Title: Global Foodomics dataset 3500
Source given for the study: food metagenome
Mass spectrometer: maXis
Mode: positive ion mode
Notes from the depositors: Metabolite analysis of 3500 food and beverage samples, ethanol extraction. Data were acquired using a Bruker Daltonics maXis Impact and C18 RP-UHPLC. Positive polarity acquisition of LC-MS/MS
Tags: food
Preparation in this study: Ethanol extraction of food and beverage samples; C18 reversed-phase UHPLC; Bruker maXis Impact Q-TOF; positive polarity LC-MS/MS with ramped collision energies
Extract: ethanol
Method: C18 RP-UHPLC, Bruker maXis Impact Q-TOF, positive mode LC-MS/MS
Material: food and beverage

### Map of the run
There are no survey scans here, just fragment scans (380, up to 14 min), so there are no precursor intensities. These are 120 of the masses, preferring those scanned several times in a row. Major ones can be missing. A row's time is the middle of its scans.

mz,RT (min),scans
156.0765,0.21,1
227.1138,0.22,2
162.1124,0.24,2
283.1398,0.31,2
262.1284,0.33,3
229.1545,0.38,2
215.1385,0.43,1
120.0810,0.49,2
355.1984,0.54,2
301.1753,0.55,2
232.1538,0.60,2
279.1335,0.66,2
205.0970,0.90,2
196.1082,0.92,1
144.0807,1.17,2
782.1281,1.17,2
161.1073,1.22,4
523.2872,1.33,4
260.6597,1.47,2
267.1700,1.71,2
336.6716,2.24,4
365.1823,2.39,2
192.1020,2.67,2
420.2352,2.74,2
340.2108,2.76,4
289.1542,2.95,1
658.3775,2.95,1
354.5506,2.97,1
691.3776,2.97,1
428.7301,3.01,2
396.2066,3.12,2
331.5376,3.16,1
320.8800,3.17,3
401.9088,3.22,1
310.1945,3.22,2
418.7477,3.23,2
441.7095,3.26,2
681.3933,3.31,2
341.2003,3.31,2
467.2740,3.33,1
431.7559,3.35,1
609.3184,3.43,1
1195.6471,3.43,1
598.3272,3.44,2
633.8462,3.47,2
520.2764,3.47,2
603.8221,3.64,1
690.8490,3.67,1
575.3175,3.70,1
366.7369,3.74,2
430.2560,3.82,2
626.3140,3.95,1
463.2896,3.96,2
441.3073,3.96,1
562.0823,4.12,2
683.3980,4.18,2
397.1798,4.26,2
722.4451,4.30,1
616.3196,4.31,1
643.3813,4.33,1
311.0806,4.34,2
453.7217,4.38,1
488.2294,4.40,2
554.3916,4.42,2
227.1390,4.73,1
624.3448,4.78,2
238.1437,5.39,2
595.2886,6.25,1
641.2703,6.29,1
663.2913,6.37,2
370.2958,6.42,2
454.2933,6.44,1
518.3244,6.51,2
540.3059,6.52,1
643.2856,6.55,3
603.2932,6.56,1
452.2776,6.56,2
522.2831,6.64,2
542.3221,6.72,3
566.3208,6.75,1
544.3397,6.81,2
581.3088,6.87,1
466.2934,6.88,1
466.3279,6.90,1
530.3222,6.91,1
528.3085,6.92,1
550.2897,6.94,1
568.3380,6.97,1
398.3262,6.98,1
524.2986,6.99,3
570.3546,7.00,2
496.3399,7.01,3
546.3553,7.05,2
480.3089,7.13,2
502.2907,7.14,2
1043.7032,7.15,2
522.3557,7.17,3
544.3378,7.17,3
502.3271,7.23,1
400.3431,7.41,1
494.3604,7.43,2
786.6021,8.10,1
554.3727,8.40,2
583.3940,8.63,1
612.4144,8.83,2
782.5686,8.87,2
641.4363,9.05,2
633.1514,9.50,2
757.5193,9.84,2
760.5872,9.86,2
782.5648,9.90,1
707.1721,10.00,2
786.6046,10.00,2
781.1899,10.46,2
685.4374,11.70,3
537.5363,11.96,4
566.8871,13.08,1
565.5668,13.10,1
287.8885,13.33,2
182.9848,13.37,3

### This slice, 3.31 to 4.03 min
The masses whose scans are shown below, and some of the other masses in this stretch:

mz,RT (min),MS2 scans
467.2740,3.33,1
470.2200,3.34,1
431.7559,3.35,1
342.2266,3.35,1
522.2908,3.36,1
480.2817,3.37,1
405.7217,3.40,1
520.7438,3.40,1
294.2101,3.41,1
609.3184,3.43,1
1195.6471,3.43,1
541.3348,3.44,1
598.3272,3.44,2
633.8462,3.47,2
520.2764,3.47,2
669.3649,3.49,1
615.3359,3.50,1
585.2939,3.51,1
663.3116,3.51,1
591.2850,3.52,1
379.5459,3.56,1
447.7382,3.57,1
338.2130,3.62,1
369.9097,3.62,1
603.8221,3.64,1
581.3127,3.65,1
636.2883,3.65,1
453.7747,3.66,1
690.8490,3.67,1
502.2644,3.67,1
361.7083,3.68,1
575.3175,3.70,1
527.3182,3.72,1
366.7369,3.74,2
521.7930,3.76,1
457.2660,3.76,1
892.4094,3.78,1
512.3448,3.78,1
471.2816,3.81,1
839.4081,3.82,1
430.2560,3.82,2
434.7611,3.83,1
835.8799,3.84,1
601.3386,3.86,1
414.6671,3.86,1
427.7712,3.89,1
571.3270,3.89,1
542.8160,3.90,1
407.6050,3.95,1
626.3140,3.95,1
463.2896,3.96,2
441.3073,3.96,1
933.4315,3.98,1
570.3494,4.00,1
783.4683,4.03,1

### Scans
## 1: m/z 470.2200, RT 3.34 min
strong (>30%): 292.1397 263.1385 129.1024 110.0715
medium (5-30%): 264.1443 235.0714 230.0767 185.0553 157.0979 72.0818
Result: Fragments with one fitting formula: 157.0979 C7H13N2O2+, 129.1024 C6H13N2O+, 110.0715 C5H8N3+.

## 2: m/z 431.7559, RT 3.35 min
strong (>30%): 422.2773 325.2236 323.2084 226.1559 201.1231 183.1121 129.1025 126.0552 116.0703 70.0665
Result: Fragments with one fitting formula: 129.1025 C6H13N2O+, 126.0552 C6H8NO2+.

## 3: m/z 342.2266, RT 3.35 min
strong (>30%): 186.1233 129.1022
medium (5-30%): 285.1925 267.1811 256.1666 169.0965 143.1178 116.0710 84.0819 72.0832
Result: Best ion formula, uncertain: C18H32NO5+. The call may need more than this one scan.

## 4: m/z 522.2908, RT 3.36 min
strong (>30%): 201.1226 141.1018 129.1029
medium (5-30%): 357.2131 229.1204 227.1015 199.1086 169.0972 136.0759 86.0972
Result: Fragments with one fitting formula: 136.0759 C8H10NO+, 129.1029 C6H13N2O+, 86.0972 C5H12N+.

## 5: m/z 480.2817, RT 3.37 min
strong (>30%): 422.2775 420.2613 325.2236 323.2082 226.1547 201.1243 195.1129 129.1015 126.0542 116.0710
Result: Ion C23H38N5O6+, likely [M+H]+ of C23H37N5O6; structure open. This scan alone may not settle the call.
Assigned peaks:
  422.2775 = C21H36N5O4+
  420.2613 = C21H34N5O4+
  325.2236 = C16H29N4O3+
  323.2082 = C16H27N4O3+
  201.1243 = C9H17N2O3+
  195.1129 = C10H15N2O2+
  126.0542 = C4H6N4O+•
  116.0710 = C5H10NO2+
Ranked candidates for C23H37N5O6 [M+H]+:
  CCC(C)C(NC(=O)C1CCCN1C(=O)CNC(=O)C1CCCN1)C(=O)N1CCCC1C(=O)O (40%)
  something else (60%)

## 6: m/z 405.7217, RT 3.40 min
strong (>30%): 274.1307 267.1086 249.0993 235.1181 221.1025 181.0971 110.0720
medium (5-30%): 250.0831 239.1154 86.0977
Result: Fragments with one fitting formula: 110.0720 C5H8N3+.

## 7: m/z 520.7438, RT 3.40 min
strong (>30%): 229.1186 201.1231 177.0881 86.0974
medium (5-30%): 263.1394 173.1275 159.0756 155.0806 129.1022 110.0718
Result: Fragments with one fitting formula: 110.0718 C5H8N3+.

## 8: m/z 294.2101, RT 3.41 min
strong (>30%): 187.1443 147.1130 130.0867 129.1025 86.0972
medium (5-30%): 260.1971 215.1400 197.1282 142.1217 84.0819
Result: Fragments with one fitting formula: 86.0972 C5H12N+.

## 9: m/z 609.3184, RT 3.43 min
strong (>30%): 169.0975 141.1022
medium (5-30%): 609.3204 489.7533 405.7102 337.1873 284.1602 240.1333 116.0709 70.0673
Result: Fragments with one fitting formula: 169.0975 C8H13N2O2+, 116.0709 C5H10NO2+.

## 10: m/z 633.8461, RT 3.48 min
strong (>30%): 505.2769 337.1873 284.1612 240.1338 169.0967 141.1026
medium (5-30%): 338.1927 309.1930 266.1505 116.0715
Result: Fragments with one fitting formula: 141.1026 C7H13N2O+, 116.0715 C5H10NO2+.

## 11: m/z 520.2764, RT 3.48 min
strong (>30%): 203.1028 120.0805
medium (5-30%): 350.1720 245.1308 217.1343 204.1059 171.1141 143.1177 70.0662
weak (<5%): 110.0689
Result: Ion C25H38N5O7+, likely [M+H]+ of C25H37N5O7; structure open. Likely class: Polypeptides.
Assigned peaks:
  350.1720 = C17H24N3O5+
  217.1343 = C13H17N2O+
  203.1028 = C8H15N2O4+
  171.1141 = C8H15N2O2+
  143.1177 = C7H15N2O+
  120.0805 = C8H10N+
  70.0662 = C4H8N+

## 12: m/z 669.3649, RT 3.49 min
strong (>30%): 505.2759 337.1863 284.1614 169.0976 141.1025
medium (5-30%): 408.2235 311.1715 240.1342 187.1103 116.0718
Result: Fragments with one fitting formula: 169.0976 C8H13N2O2+, 141.1025 C7H13N2O+.

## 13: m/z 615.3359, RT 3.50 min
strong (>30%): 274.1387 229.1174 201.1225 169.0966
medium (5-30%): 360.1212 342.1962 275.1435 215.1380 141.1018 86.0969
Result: Fragments with one fitting formula: 86.0969 C5H12N+.

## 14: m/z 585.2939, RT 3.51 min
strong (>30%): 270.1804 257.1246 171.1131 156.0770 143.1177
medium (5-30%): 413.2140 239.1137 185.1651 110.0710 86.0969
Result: Fragments with one fitting formula: 156.0770 C6H10N3O2+, 110.0710 C5H8N3+, 86.0969 C5H12N+.

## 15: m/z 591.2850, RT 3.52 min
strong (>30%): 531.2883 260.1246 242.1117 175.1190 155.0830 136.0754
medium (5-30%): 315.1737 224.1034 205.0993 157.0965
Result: No confident match or formula.

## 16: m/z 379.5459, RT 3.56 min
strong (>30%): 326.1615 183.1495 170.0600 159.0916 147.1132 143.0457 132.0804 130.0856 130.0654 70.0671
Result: Fragments with one fitting formula: 147.1132 C6H15N2O2+, 143.0457 C5H7N2O3+, 130.0654 C9H8N+.

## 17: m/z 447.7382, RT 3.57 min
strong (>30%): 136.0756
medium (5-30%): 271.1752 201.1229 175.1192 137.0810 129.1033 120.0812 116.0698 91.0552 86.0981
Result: Fragments with one fitting formula: 129.1033 C6H13N2O+, 120.0812 C8H10N+, 91.0552 C7H7+.

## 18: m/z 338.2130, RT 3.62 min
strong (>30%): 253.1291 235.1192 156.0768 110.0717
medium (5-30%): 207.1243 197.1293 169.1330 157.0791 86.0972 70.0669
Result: Fragments with one fitting formula: 110.0717 C5H8N3+, 86.0972 C5H12N+.

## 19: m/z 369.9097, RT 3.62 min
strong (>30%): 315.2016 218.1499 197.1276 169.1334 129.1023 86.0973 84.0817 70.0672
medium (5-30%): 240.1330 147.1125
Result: Fragments with one fitting formula: 86.0973 C5H12N+, 84.0817 C5H10N+.

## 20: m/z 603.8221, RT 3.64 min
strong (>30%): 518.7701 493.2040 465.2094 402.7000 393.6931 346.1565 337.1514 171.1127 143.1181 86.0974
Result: Fragments with one fitting formula: 86.0974 C5H12N+.

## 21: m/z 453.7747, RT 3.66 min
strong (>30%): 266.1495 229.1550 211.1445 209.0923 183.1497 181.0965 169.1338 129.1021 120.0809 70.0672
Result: Fragments with one fitting formula: 120.0809 C8H10N+.

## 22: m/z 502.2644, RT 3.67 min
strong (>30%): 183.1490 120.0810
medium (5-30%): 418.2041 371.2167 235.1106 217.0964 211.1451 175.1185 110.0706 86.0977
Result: Fragments with one fitting formula: 120.0810 C8H10N+.

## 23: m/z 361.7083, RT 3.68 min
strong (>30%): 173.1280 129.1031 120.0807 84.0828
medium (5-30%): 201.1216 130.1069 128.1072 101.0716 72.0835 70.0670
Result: Fragments with one fitting formula: 129.1031 C6H13N2O+, 128.1072 C7H14NO+, 120.0807 C8H10N+, 101.0716 C4H9N2O+.

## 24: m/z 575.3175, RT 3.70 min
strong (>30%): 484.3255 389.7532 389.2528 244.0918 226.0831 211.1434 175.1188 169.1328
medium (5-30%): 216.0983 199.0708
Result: Best ion formula, uncertain: C26H44N6NaO7+. This ion alone may not settle the call.
Assigned peaks:
  484.3255 = C24H44N4O6+•
  244.0918 = C7H15N3NaO5+
  226.0831 = C9H12N3O4+
  216.0983 = C8H14N3O4+
  199.0708 = C7H8N6Na+
  175.1188 = C6H15N4O2+

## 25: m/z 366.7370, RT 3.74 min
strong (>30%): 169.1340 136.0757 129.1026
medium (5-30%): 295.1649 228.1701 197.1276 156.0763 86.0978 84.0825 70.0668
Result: Fragments with one fitting formula: 129.1026 C6H13N2O+.

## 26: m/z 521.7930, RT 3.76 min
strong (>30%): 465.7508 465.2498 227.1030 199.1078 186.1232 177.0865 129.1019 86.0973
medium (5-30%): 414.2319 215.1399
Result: Fragments with one fitting formula: 86.0973 C5H12N+.

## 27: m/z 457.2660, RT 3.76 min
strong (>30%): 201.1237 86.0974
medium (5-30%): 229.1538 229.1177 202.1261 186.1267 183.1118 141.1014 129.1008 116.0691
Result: Ion C21H37N4O7+, likely [M+H]+ of C21H36N4O7; structure open. Likely class: Carboxylic acids and derivatives. This scan alone may not settle the call.
Assigned peaks:
  201.1237 = C9H17N2O3+
  86.0974 = C5H12N+
Ranked candidates for C21H36N4O7 [M+H]+:
  CCC(C)C(NC(=O)C(N)CCC(=O)O)C(=O)NC(C(=O)N1CCCC1C(=O)O)C(C)C (in silico) (6%)
  CC(C)CC(NC(=O)C(N)CCC(=O)O)C(=O)NC(C(=O)N1CCCC1C(=O)O)C(C)C (in silico) (5%)
  something else (89%)

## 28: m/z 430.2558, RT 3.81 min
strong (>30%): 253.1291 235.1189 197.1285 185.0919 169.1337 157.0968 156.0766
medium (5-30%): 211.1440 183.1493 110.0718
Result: Best ion formula, uncertain: C20H36N3O7+. This scan alone may not settle the call.
Assigned peaks:
  253.1291 = C10H21O7+
  235.1189 = C10H19O6+
  211.1440 = C11H19N2O2+
  197.1285 = C10H17N2O2+
  185.0919 = C8H13N2O3+
  183.1493 = C10H19N2O+
  169.1337 = C9H17N2O+
  157.0968 = C7H13N2O2+
  156.0766 = C6H10N3O2+
  110.0718 = C5H8N3+
Ranked candidates for C20H35N3O7 [M+H]+:
  CCCCCCCC(=O)NC(COC1OC(CO)C(O)C(O)C1O)Cc1cnc[nH]1 (in silico) (10%)
  something else (90%)

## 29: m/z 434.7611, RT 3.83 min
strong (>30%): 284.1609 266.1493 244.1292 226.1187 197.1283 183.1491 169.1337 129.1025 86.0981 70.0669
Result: Fragments with one fitting formula: 129.1025 C6H13N2O+.

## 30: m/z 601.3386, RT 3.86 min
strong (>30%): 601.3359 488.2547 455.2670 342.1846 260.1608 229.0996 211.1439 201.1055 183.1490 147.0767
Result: Fragments with one fitting formula: 147.0767 C5H11N2O3+.

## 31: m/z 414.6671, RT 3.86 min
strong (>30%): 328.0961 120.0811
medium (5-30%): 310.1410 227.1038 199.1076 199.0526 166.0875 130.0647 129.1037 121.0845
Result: Fragments with one fitting formula: 166.0875 C9H12NO2+, 120.0811 C8H10N+.

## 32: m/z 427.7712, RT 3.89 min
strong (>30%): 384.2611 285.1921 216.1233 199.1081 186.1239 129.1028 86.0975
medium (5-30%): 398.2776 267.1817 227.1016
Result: Fragments with one fitting formula: 129.1028 C6H13N2O+.

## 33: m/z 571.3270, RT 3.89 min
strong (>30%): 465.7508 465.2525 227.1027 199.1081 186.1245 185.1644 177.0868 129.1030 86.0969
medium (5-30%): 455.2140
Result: Fragments with one fitting formula: 129.1030 C6H13N2O+, 86.0969 C5H12N+.

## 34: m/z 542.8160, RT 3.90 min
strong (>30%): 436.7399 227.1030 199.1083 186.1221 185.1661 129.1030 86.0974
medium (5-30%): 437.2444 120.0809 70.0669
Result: Fragments with one fitting formula: 129.1030 C6H13N2O+, 120.0809 C8H10N+, 86.0974 C5H12N+.

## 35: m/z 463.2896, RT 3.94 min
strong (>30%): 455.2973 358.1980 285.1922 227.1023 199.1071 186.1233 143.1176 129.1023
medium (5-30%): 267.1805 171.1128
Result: Ion C22H40N4NaO5+, likely [M+Na]+ of C22H40N4O5; structure open. This ion alone may not settle the call.
Assigned peaks:
  267.1805 = C11H24N4NaO2+
  171.1128 = C8H15N2O2+
  143.1176 = C7H15N2O+
  129.1023 = C6H13N2O+

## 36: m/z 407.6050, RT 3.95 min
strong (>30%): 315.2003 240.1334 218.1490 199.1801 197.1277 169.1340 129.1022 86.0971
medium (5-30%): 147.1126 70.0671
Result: Fragments with one fitting formula: 169.1340 C9H17N2O+, 86.0971 C5H12N+.

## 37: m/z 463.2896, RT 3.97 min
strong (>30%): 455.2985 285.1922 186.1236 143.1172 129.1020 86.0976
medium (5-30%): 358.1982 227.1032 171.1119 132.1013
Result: Ion C22H40N4NaO5+, likely [M+Na]+ of C22H40N4O5; structure open. This ion alone may not settle the call.
Assigned peaks:
  227.1032 = C10H15N2O4+
  186.1236 = C8H16N3O2+
  171.1119 = C6H16N2NaO2+
  129.1020 = C6H13N2O+
  86.0976 = C5H12N+

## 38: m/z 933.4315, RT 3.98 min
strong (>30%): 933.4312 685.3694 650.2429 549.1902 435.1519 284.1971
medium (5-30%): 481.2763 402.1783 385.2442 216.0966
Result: Unassigned.

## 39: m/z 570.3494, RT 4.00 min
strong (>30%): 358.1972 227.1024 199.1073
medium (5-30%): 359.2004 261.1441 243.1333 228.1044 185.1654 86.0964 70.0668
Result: [M+H]+ of C27H47N5O8; a weak lead is CC(C)CC(NC(=O)C(CC(C)C)NC(=O)C1CCCN1C(=O)C(N)C(C)C)C(=O)NC(CCC(=O)O)C(=O)O or something close to it.
Assigned peaks:
  358.1972 = C16H28N3O6+
  243.1333 = C9H17N5O3+•
  227.1024 = C8H13N5O3+•
  199.1073 = C7H13N5O2+•
  185.1654 = C10H21N2O+
  86.0964 = C5H12N+

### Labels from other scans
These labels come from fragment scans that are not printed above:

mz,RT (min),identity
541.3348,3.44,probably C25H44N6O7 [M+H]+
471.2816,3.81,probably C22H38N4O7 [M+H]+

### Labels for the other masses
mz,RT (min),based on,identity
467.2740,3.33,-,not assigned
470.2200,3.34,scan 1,not assigned
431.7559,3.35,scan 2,not assigned
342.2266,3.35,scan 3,tentatively C18H32NO5+
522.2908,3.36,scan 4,not assigned
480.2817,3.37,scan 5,probably C23H37N5O6 [M+H]+
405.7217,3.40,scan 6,not assigned
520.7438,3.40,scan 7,not assigned
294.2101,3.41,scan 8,not assigned
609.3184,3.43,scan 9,not assigned
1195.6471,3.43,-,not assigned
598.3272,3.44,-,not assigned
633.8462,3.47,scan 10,not assigned
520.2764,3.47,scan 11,probably C25H37N5O7 [M+H]+
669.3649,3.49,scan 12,not assigned
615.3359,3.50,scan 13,not assigned
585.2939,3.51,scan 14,not assigned
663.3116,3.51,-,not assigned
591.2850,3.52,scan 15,not assigned
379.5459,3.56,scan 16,not assigned
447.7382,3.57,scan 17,not assigned
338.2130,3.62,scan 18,not assigned
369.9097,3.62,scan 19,not assigned
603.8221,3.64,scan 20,not assigned
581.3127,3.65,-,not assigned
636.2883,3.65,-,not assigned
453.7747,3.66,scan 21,not assigned
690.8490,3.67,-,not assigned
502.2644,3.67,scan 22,not assigned
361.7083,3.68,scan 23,not assigned
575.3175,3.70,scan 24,tentatively C26H44N6NaO7+
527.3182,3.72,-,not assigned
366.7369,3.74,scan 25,not assigned
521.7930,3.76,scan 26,not assigned
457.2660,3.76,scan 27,probably C21H36N4O7 [M+H]+
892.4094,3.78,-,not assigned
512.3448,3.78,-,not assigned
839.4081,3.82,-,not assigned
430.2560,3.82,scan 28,tentatively C20H36N3O7+
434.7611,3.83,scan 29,not assigned
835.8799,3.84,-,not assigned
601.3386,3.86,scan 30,not assigned
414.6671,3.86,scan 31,not assigned
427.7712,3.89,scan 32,not assigned
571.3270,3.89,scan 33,not assigned
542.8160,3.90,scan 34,not assigned
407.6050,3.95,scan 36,not assigned
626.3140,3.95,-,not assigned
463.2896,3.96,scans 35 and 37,probably C22H40N4O5 [M+Na]+
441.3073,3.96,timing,probably [M+H]+ of the molecule that gives 463.2896 (C22H40N4O5)
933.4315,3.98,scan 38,not assigned
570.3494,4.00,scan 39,"tentatively CC(C)CC(NC(=O)C(CC(C)C)NC(=O)C1CCCN1C(=O)C(N)C(C)C)C(=O)NC(CCC(=O)O)C(=O)O or an isomer, C27H47N5O8 [M+H]+"
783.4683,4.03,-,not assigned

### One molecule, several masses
- At 3.96 min, 2 masses probably come from one molecule, C22H40N4O5: 463.2896 [M+Na]+ and 441.3073 [M+H]+.